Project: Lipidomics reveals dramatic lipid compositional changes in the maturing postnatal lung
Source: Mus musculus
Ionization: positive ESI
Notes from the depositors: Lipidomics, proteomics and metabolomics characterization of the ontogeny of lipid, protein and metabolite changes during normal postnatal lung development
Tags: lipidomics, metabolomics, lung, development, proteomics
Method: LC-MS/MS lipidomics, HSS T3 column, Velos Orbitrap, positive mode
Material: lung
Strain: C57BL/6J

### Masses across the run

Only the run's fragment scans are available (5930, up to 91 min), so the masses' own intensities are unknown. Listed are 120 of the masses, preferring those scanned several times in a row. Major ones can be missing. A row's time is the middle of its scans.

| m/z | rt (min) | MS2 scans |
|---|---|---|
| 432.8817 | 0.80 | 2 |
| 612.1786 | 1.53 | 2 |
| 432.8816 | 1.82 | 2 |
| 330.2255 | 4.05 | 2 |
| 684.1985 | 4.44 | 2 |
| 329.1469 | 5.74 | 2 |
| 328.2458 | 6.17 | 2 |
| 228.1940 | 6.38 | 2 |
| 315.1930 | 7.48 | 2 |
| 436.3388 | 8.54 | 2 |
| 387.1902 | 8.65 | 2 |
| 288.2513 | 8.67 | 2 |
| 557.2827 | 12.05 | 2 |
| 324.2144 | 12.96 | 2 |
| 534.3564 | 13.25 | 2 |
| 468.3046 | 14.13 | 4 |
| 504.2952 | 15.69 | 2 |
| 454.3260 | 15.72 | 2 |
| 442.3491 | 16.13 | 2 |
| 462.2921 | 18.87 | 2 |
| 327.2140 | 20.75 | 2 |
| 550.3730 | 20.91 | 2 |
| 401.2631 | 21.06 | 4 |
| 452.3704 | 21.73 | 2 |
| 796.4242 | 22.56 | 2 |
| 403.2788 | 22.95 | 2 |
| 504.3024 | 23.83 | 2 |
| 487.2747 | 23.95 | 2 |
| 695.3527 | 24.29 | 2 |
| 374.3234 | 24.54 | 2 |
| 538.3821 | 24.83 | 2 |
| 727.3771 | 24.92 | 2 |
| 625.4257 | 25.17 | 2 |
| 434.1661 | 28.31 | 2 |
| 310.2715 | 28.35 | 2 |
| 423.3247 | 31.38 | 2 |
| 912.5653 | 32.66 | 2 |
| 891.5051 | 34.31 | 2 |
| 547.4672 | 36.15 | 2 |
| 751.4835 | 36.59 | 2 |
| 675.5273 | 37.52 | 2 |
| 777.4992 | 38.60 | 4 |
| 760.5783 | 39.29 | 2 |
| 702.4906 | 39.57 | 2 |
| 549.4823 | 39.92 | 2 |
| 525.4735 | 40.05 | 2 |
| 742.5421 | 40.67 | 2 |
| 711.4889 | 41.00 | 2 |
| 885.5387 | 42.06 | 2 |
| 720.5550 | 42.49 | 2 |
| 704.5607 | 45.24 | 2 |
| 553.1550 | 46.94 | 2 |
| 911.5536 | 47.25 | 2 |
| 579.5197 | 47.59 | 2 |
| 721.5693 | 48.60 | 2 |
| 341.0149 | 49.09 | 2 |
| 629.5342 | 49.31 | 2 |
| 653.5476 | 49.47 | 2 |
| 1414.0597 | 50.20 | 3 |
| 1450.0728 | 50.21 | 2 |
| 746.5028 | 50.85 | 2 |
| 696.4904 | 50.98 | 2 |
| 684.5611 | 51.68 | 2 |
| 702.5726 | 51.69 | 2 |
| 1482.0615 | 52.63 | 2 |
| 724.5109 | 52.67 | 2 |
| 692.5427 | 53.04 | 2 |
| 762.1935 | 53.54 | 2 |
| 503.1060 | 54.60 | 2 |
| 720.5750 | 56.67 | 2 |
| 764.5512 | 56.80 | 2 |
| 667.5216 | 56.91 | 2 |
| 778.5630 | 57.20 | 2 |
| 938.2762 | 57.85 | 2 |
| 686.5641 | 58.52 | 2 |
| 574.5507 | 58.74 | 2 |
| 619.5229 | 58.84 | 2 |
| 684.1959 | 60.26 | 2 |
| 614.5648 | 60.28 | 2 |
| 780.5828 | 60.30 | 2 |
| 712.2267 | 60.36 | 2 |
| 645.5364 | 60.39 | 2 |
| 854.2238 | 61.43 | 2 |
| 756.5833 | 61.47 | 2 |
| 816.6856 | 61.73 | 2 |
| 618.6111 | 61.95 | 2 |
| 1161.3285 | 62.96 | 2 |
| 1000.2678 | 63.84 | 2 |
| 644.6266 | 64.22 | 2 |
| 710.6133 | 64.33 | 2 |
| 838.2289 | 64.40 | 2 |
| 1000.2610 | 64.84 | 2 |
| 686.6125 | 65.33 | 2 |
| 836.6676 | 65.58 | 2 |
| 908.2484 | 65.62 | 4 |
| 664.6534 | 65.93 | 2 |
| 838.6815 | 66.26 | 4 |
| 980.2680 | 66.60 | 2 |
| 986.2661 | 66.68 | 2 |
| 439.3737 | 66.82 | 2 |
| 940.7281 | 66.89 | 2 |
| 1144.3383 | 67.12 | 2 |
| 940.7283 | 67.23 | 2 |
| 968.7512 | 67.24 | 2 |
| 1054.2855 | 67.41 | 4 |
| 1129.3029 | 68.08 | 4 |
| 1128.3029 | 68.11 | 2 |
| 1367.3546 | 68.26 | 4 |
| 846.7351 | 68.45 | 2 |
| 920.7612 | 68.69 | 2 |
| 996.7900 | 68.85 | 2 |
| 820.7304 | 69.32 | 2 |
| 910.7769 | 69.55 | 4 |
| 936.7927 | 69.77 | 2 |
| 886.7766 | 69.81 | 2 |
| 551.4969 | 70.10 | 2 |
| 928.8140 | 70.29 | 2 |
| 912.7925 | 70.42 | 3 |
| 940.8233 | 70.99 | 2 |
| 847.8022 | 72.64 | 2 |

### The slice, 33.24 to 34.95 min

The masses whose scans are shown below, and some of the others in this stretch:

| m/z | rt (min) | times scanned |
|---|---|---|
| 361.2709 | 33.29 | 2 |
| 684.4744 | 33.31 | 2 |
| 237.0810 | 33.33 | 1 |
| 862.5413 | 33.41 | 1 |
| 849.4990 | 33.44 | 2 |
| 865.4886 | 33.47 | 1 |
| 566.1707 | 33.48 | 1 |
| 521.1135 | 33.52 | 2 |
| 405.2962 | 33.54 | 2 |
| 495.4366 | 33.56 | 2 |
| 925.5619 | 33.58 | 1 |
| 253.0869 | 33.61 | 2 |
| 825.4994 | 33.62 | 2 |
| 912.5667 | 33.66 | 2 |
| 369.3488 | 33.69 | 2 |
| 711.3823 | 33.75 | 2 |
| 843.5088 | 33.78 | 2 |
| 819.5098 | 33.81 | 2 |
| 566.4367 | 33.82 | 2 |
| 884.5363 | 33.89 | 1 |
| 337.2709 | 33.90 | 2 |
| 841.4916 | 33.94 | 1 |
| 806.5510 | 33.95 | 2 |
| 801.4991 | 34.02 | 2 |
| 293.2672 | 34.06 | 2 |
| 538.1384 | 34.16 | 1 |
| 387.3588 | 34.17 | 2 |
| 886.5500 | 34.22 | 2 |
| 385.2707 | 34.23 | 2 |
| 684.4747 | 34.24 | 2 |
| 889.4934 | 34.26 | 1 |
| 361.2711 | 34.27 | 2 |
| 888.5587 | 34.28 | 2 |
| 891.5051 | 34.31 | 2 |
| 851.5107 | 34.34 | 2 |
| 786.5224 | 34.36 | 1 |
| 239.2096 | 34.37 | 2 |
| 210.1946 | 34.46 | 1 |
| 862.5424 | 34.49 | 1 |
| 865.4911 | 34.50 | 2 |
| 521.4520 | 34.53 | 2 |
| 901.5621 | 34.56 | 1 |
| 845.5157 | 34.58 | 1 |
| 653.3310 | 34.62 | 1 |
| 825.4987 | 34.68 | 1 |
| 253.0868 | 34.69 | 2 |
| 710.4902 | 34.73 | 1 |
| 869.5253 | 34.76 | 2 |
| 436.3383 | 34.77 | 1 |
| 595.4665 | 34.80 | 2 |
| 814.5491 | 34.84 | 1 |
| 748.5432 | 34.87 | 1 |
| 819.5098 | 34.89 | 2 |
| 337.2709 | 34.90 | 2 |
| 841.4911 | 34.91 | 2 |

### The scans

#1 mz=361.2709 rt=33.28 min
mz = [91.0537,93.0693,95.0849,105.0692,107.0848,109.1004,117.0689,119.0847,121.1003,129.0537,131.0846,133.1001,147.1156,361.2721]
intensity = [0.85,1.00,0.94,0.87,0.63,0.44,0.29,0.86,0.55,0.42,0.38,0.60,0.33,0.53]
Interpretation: Composition C23H37O3+; not identified further.
Peak formulas, by exact mass: 361.2721 C23H37O3+ precursor; 147.1156 C11H15+; 133.1001 C10H13+; 131.0846 C10H11+; 129.0537 C6H9O3+; 121.1003 C9H13+; 119.0847 C9H11+; 117.0689 C9H9+; 109.1004 C8H13+; 107.0848 C8H11+; 105.0692 C8H9+; 95.0849 C7H11+; 93.0693 C7H9+; 91.0537 C7H7+

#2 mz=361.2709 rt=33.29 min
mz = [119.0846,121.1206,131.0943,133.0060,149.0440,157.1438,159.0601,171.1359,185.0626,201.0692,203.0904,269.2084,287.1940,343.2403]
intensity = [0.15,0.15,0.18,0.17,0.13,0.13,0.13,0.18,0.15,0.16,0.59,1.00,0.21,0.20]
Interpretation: Tentative composition C23H37O3+. Much of the strong signal is not assigned to this ion.

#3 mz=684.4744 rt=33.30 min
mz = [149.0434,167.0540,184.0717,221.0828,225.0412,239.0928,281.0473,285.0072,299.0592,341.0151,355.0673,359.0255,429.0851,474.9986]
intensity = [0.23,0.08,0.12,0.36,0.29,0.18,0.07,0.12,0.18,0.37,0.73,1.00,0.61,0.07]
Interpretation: Likely siloxane background ion.

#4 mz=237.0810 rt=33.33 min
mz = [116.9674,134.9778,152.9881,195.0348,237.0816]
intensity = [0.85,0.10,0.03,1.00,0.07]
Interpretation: Likely inorganic or metal-containing ion.

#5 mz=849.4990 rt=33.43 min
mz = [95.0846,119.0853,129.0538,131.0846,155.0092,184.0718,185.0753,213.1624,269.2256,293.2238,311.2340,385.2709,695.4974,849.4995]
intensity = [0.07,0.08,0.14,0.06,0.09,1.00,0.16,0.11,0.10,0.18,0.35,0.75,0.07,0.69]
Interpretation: By mass alone: 131.0846 C10H11+, 129.0538 C6H9O3+, 119.0853 C9H11+, 95.0846 C7H11+. No confident formula. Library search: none.

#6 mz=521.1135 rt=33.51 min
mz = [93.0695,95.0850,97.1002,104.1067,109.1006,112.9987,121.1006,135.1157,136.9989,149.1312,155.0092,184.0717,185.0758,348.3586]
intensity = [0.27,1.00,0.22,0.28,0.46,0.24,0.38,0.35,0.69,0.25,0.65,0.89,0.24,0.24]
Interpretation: By mass alone: 149.1312 C11H17+, 135.1157 C10H15+, 121.1006 C9H13+, 109.1006 C8H13+, 104.1067 C5H14NO+, 97.1002 C7H13+, 95.0850 C7H11+, 93.0695 C7H9+. Possible markers: 104.1067 (choline). No confident formula. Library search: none.

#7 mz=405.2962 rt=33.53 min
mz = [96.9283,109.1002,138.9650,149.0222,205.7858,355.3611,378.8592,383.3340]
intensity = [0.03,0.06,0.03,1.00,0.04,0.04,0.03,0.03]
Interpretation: Tentative composition C25H41O4+.
Possible structures for C25H40O4 [M+H]+ (probability): 2-(5-ethyl-13-methyltetradecan-7-yl)oxycarbonylbenzoic acid, CCCCC(CC)CC(CCCCCC(C)C)OC(=O)c1ccccc1C(=O)O (11%); 2-(3,14-dimethylpentadecan-4-yloxycarbonyl)benzoic acid, CCC(C)C(CCCCCCCCCC(C)C)OC(=O)c1ccccc1C(=O)O (7%); 2-(3-methylhexadecan-4-yloxycarbonyl)benzoic acid, CCCCCCCCCCCCC(OC(=O)c1ccccc1C(=O)O)C(C)CC (4%); 2-(2,14-dimethylpentadecan-8-yloxycarbonyl)benzoic acid, CC(C)CCCCCC(CCCCCC(C)C)OC(=O)c1ccccc1C(=O)O (3%); not listed (75%)
Peak formulas, by exact mass: 149.0222 C8H5O3+; 109.1002 C8H13+

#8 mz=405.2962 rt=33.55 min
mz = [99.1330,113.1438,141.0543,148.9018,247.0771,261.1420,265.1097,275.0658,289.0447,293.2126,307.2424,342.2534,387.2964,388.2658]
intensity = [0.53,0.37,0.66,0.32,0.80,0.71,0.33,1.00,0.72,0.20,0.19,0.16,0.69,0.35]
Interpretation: Tentative composition C25H41O4+. A better scan would help confirm this. Much of the strong signal is not assigned to this ion.

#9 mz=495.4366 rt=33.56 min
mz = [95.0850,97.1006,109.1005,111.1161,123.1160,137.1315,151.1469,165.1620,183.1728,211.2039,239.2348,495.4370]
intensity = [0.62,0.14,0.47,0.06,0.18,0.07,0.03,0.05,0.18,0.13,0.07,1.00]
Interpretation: Tentative composition C31H59O4+.
Peak formulas, by exact mass: 495.4370 C31H59O4+ precursor; 239.2348 C16H31O+; 211.2039 C14H27O+; 183.1728 C12H23O+; 165.1620 C12H21+; 151.1469 C11H19+; 137.1315 C10H17+; 123.1160 C9H15+; 111.1161 C8H15+; 109.1005 C8H13+; 97.1006 C7H13+; 95.0850 C7H11+

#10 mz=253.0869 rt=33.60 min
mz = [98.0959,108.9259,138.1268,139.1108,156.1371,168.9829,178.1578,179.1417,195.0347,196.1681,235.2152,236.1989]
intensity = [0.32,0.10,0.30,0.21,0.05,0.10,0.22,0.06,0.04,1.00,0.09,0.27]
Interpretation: By mass alone: 139.1108 C9H15O+. No confident formula. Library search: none.

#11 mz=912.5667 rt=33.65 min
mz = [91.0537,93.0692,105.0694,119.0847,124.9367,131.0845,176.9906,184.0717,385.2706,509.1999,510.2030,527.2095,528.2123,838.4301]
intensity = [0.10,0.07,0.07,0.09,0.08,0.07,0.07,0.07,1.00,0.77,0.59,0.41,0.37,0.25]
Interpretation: By mass alone: 131.0845 C10H11+, 119.0847 C9H11+, 105.0694 C8H9+, 93.0692 C7H9+, 91.0537 C7H7+. No confident formula. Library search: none.

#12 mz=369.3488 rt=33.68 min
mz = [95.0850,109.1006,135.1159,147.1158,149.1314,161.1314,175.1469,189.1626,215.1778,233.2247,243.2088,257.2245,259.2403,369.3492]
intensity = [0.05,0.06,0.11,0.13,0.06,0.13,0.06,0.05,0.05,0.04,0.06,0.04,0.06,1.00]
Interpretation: Composition C27H45+; not identified further.
Peak formulas, by exact mass: 369.3492 C27H45+ precursor; 259.2403 C19H31+ loss of C8H14; 257.2245 C19H29+ loss of C8H16; 243.2088 C18H27+ loss of C9H18; 233.2247 C17H29+ loss of C10H16; 215.1778 C16H23+ loss of C11H22; 189.1626 C14H21+ loss of C13H24; 175.1469 C13H19+ loss of C14H26; 161.1314 C12H17+; 149.1314 C11H17+; 147.1158 C11H15+; 135.1159 C10H15+; 109.1006 C8H13+; 95.0850 C7H11+

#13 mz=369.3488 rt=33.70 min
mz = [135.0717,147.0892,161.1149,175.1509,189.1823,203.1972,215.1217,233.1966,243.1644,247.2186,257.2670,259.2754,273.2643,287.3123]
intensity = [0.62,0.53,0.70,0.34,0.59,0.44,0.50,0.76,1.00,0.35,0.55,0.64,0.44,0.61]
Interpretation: Composition C27H45+; not identified further. A better scan would help confirm this. Much of the strong signal is not assigned to this ion.

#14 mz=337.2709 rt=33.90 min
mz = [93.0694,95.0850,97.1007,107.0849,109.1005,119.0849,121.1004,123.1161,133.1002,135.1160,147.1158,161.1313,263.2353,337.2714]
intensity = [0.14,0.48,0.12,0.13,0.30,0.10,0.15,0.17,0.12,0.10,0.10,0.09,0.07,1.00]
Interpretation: Probably MG 18:2, C21H38O4, as [M+H-H2O]+.
Peak formulas, by exact mass: 337.2714 C21H37O3+ precursor; 263.2353 C18H31O+ loss of C3H6O2; 161.1313 C12H17+ loss of C9H20O3; 147.1158 C11H15+ loss of C10H22O3; 135.1160 C10H15+; 133.1002 C10H13+; 123.1161 C9H15+; 121.1004 C9H13+; 119.0849 C9H11+; 109.1005 C8H13+; 107.0849 C8H11+; 97.1007 C7H13+; 95.0850 C7H11+; 93.0694 C7H9+

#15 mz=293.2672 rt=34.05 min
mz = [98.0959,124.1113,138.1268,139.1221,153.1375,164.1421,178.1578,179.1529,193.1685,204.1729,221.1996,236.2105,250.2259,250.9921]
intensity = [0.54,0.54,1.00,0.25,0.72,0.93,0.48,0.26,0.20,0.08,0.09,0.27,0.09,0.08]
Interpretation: C17H33N4+; most likely C17H32N4 as [M+H]+. No structure assigned.
Peak formulas, by exact mass: 250.2259 C15H28N3+ loss of C2H5N; 236.2105 C14H26N3+ loss of C3H7N; 221.1996 C14H25N2+ loss of C3H8N2; 204.1729 C14H22N+ loss of C3H11N3; 193.1685 C12H21N2+ loss of C5H12N2; 179.1529 C11H19N2+ loss of C6H14N2; 178.1578 C12H20N+ loss of C5H13N3; 164.1421 C11H18N+ loss of C6H15N3; 153.1375 C9H17N2+ loss of C8H16N2; 139.1221 C8H15N2+ loss of C9H18N2; 138.1268 C9H16N+ loss of C8H17N3; 124.1113 C8H14N+ loss of C9H19N3; 98.0959 C6H12N+ loss of C11H21N3

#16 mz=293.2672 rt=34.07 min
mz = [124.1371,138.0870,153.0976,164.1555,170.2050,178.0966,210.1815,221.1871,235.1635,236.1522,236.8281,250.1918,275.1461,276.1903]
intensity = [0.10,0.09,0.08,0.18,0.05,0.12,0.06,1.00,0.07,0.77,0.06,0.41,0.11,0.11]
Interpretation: Composition C17H33N4+; not identified further. A better scan would help confirm this. Much of the strong signal is not assigned to this ion.

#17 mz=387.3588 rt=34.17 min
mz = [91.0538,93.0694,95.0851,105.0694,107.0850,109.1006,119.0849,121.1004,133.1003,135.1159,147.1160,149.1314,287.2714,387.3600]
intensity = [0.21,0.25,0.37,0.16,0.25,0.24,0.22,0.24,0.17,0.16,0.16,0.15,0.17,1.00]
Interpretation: Composition C27H47O+; not identified further.
Peak formulas, by exact mass: 387.3600 C27H47O+ precursor; 287.2714 C21H35+ loss of C6H12O; 149.1314 C11H17+; 147.1160 C11H15+; 135.1159 C10H15+; 133.1003 C10H13+; 121.1004 C9H13+; 119.0849 C9H11+; 109.1006 C8H13+; 107.0850 C8H11+; 105.0694 C8H9+; 95.0851 C7H11+; 93.0694 C7H9+; 91.0538 C7H7+

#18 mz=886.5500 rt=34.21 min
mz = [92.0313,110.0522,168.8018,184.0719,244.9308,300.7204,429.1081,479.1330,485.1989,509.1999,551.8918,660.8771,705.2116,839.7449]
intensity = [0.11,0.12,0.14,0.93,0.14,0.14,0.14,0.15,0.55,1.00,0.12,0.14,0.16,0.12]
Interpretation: Tentative composition C50H81NO10P+. This ion alone may not settle the call.

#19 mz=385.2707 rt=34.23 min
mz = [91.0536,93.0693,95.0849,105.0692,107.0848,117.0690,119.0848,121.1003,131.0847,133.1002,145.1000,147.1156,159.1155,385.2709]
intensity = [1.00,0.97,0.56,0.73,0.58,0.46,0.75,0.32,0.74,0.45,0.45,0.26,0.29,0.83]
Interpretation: Composition C25H37O3+; not identified further.
Peak formulas, by exact mass: 385.2709 C25H37O3+ precursor; 159.1155 C12H15+; 147.1156 C11H15+; 145.1000 C11H13+; 133.1002 C10H13+; 131.0847 C10H11+; 121.1003 C9H13+; 119.0848 C9H11+; 117.0690 C9H9+; 107.0848 C8H11+; 105.0692 C8H9+; 95.0849 C7H11+; 93.0693 C7H9+; 91.0536 C7H7+

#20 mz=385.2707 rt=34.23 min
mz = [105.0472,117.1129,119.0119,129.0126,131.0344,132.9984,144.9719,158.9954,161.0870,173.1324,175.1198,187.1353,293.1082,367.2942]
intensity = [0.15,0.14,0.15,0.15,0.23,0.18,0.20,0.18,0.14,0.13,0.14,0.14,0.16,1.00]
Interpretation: Composition C25H37O3+; not identified further. A better scan would help confirm this. Much of the strong signal is not assigned to this ion.

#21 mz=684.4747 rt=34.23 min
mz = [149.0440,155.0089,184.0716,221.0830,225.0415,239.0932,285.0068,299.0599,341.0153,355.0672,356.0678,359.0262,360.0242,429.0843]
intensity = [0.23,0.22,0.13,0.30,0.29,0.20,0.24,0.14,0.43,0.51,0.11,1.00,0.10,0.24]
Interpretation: Likely siloxane background ion.

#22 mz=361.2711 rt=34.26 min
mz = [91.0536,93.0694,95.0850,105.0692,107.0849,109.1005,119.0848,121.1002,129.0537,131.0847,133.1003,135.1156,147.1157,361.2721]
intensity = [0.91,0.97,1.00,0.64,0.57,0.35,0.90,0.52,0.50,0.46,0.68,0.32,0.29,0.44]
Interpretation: Composition C23H37O3+; not identified further.
Peak formulas, by exact mass: 361.2721 C23H37O3+ precursor; 147.1157 C11H15+; 135.1156 C10H15+; 133.1003 C10H13+; 131.0847 C10H11+; 129.0537 C6H9O3+; 121.1002 C9H13+; 119.0848 C9H11+; 109.1005 C8H13+; 107.0849 C8H11+; 105.0692 C8H9+; 95.0850 C7H11+; 93.0694 C7H9+; 91.0536 C7H7+

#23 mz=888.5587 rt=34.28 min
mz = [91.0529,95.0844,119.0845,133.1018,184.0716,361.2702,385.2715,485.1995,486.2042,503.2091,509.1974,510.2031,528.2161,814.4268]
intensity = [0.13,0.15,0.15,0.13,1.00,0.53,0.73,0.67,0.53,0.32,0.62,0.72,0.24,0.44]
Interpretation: By mass alone: 119.0845 C9H11+, 95.0844 C7H11+, 91.0529 C7H7+. No confident formula. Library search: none.

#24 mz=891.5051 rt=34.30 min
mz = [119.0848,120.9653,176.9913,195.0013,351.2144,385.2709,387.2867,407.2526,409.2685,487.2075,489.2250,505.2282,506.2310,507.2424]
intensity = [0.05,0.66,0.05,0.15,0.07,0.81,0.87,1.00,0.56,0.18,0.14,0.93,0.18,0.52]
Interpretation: C50H77NaO10P+; most likely C50H77O10P as [M+Na]+. No structure assigned. Likely class: Glycerophospholipids.
Peak formulas, by exact mass: 507.2424 C25H41NaO7P+; 505.2282 C25H39NaO7P+; 489.2250 C30H33O6+; 387.2867 C25H39O3+; 385.2709 C25H37O3+; 351.2144 C20H31O5+; 195.0013 C3H9NaO6P+; 176.9913 C3H7NaO5P+; 119.0848 C9H11+

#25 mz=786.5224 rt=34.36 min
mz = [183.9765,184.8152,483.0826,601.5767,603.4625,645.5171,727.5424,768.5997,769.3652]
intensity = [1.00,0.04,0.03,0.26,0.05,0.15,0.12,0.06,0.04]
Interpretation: Tentative composition C42H77NO10P+. A better scan would help confirm this.
Peak formulas, by exact mass: 645.5171 C37H74O6P+ loss of C5H3NO4; 601.5767 C40H75NO2+•

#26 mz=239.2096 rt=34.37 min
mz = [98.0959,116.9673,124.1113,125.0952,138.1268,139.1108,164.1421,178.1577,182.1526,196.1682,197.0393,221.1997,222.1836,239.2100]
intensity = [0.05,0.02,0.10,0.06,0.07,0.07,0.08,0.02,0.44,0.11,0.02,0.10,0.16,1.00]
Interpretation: C14H27N2O+; most likely C14H26N2O as [M+H]+. No structure assigned.
Peak formulas, by exact mass: 239.2100 C14H27N2O+ precursor; 222.1836 C14H24NO+ loss of NH3; 221.1997 C14H25N2+ loss of H2O; 196.1682 C12H22NO+ loss of C2H5N; 182.1526 C11H20NO+ loss of C3H7N; 178.1577 C12H20N+ loss of C2H7NO; 164.1421 C11H18N+ loss of C3H9NO; 139.1108 C9H15O+ loss of C5H12N2; 138.1268 C9H16N+ loss of C5H11NO; 125.0952 C8H13O+ loss of C6H14N2; 124.1113 C8H14N+ loss of C6H13NO; 98.0959 C6H12N+ loss of C8H15NO

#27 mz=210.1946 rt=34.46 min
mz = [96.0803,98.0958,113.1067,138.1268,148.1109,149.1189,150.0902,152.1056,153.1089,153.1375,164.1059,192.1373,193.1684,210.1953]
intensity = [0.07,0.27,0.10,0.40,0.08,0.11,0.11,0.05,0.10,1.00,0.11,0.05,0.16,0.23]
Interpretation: C12H24N3+; most likely C12H23N3 as [M+H]+. No structure assigned.
Peak formulas, by exact mass: 210.1953 C12H24N3+ precursor; 193.1684 C12H21N2+ loss of NH3; 153.1375 C9H17N2+ loss of C3H7N; 149.1189 C10H15N+•; 138.1268 C9H16N+ loss of C3H8N2; 113.1067 C6H13N2+ loss of C6H11N; 98.0958 C6H12N+ loss of C6H12N2; 96.0803 C6H10N+ loss of C6H14N2

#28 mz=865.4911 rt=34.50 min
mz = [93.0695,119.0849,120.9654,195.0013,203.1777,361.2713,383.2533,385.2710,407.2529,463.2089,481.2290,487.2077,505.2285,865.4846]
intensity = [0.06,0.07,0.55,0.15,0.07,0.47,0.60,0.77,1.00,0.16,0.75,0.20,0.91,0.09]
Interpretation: Tentative composition C48H75NaO10P+.
Peak formulas, by exact mass: 865.4846 C48H75NaO10P+ precursor; 505.2285 C25H39NaO7P+; 481.2290 C23H39NaO7P+; 463.2089 C28H31O6+; 385.2710 C25H37O3+; 361.2713 C23H37O3+; 203.1777 C15H23+; 195.0013 C3H9NaO6P+; 119.0849 C9H11+; 93.0695 C7H9+

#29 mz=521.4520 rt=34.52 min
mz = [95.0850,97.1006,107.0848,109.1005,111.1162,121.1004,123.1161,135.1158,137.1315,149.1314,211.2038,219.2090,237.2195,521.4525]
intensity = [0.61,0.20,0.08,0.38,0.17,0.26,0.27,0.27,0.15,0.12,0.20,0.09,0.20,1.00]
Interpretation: Composition C33H61O4+; not identified further.
Peak formulas, by exact mass: 521.4525 C33H61O4+ precursor; 237.2195 C16H29O+; 219.2090 C16H27+; 211.2038 C14H27O+; 149.1314 C11H17+; 137.1315 C10H17+; 135.1158 C10H15+; 123.1161 C9H15+; 121.1004 C9H13+; 111.1162 C8H15+; 109.1005 C8H13+; 107.0848 C8H11+; 97.1006 C7H13+; 95.0850 C7H11+

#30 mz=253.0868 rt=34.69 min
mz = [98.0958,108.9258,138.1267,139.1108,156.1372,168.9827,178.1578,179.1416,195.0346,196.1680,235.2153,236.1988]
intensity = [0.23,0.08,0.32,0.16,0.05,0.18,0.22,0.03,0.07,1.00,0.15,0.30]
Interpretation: By mass alone: 139.1108 C9H15O+. No confident formula. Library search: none.

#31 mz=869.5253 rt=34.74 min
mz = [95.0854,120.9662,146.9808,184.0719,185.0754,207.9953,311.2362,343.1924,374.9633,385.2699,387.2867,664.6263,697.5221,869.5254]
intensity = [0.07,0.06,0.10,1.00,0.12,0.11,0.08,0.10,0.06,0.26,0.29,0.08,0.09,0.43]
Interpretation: By mass alone: 95.0854 C7H11+. No confident formula. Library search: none.

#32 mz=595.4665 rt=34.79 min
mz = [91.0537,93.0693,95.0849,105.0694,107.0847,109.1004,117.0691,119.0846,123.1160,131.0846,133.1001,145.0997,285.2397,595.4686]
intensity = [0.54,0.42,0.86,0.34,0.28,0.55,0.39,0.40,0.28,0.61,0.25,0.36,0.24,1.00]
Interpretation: C39H63O4+; most likely C39H64O5 as [M+H-H2O]+. No structure assigned.
Peak formulas, by exact mass: 595.4686 C39H63O4+ precursor; 285.2397 C17H33O3+; 145.0997 C11H13+; 133.1001 C10H13+; 131.0846 C10H11+; 123.1160 C9H15+; 119.0846 C9H11+; 117.0691 C9H9+; 109.1004 C8H13+; 107.0847 C8H11+; 105.0694 C8H9+; 95.0849 C7H11+; 93.0693 C7H9+; 91.0537 C7H7+

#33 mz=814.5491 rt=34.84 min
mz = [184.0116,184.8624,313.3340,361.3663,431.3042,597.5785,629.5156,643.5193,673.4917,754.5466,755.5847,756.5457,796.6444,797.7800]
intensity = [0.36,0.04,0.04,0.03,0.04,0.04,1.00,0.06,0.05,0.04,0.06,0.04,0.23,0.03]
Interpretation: A weak lead: PS 36:0, C42H82NO10P, [M+Na]+.
Peak formulas, by exact mass: 643.5193 C41H72O3P+; 184.0116 C5H8NNaO3P+

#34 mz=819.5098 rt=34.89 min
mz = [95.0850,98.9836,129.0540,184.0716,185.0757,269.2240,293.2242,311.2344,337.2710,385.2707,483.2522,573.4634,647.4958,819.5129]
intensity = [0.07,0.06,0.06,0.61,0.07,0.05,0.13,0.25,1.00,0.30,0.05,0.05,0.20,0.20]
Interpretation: By mass alone: 129.0540 C6H9O3+, 95.0850 C7H11+. No confident formula. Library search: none.

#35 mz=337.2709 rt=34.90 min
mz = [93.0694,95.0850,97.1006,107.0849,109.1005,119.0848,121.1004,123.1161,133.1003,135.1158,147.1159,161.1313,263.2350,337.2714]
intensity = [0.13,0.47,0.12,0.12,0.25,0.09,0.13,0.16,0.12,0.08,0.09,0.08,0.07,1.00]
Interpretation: Composition C21H37O3+; not identified further.
Peak formulas, by exact mass: 337.2714 C21H37O3+ precursor; 263.2350 C18H31O+ loss of C3H6O2; 161.1313 C12H17+ loss of C9H20O3; 147.1159 C11H15+ loss of C10H22O3; 135.1158 C10H15+; 133.1003 C10H13+; 123.1161 C9H15+; 121.1004 C9H13+; 119.0848 C9H11+; 109.1005 C8H13+; 107.0849 C8H11+; 97.1006 C7H13+; 95.0850 C7H11+; 93.0694 C7H9+

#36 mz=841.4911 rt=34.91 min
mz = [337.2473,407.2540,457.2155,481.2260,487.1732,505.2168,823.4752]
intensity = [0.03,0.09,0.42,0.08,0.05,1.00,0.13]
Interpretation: Tentative composition C46H75NaO10P+.

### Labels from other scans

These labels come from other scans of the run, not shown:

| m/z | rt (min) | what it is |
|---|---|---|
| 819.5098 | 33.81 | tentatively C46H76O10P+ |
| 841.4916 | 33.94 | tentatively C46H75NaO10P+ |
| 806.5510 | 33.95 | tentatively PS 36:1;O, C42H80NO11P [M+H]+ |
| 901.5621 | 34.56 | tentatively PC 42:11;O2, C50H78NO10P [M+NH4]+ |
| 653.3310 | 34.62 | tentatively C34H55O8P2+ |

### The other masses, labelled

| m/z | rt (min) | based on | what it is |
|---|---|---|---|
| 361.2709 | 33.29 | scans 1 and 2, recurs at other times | C23H37O3+ (perhaps background, or a peak's tail) |
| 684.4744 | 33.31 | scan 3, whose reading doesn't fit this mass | unknown |
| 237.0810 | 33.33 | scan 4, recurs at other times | probably an inorganic or metal-containing ion (perhaps background, or a peak's tail) |
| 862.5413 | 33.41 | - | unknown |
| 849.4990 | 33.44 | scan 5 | unknown |
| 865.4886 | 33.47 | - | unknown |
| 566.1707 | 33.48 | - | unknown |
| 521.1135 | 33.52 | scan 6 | unknown |
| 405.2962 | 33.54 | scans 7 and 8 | tentatively C25H41O4+ |
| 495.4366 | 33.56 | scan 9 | tentatively C31H59O4+ |
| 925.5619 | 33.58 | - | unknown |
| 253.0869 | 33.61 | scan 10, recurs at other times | unknown (perhaps background, or a peak's tail) |
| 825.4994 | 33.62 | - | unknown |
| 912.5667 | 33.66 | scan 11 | unknown |
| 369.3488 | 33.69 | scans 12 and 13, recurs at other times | C27H45+ (perhaps background, or a peak's tail) |
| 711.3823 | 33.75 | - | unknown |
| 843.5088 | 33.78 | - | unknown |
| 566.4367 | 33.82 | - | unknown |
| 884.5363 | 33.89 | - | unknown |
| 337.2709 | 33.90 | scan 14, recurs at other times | likely MG 18:2, C21H38O4 [M+H-H2O]+ (perhaps background, or a peak's tail) |
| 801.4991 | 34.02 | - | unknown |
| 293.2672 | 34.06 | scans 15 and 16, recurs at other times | probably C17H32N4 [M+H]+ (perhaps background, or a peak's tail) |
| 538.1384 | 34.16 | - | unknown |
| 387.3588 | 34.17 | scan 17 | C27H47O+ |
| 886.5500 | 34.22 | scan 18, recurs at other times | tentatively C50H81NO10P+ (perhaps background, or a peak's tail) |
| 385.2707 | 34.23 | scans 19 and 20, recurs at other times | C25H37O3+ (perhaps background, or a peak's tail) |
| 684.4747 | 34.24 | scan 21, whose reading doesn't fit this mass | unknown |
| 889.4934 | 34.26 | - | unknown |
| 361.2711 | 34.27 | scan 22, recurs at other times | C23H37O3+ (perhaps background, or a peak's tail) |
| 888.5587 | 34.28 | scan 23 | unknown |
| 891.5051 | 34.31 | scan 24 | probably C50H77O10P [M+Na]+ |
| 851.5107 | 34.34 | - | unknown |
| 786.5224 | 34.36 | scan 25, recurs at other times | tentatively C42H77NO10P+ (perhaps background, or a peak's tail) |
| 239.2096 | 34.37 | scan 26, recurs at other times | probably C14H26N2O [M+H]+ (perhaps background, or a peak's tail) |
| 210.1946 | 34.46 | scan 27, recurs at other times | probably C12H23N3 [M+H]+ (perhaps background, or a peak's tail) |
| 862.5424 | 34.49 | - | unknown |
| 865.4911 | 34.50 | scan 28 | tentatively C48H75NaO10P+ |
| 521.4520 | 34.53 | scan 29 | C33H61O4+ |
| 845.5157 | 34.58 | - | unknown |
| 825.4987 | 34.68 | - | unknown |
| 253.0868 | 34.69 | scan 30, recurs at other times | unknown (perhaps background, or a peak's tail) |
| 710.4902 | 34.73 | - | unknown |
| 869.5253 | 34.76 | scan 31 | unknown |
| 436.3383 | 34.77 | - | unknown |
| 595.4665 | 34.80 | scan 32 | probably C39H64O5 [M+H-H2O]+ |
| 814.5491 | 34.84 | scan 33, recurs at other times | tentatively PS 36:0, C42H82NO10P [M+Na]+ (perhaps background, or a peak's tail) |
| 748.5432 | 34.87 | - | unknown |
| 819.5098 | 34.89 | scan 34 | unknown |
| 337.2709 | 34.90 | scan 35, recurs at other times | C21H37O3+ (perhaps background, or a peak's tail) |
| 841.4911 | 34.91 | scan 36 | tentatively C46H75NaO10P+ |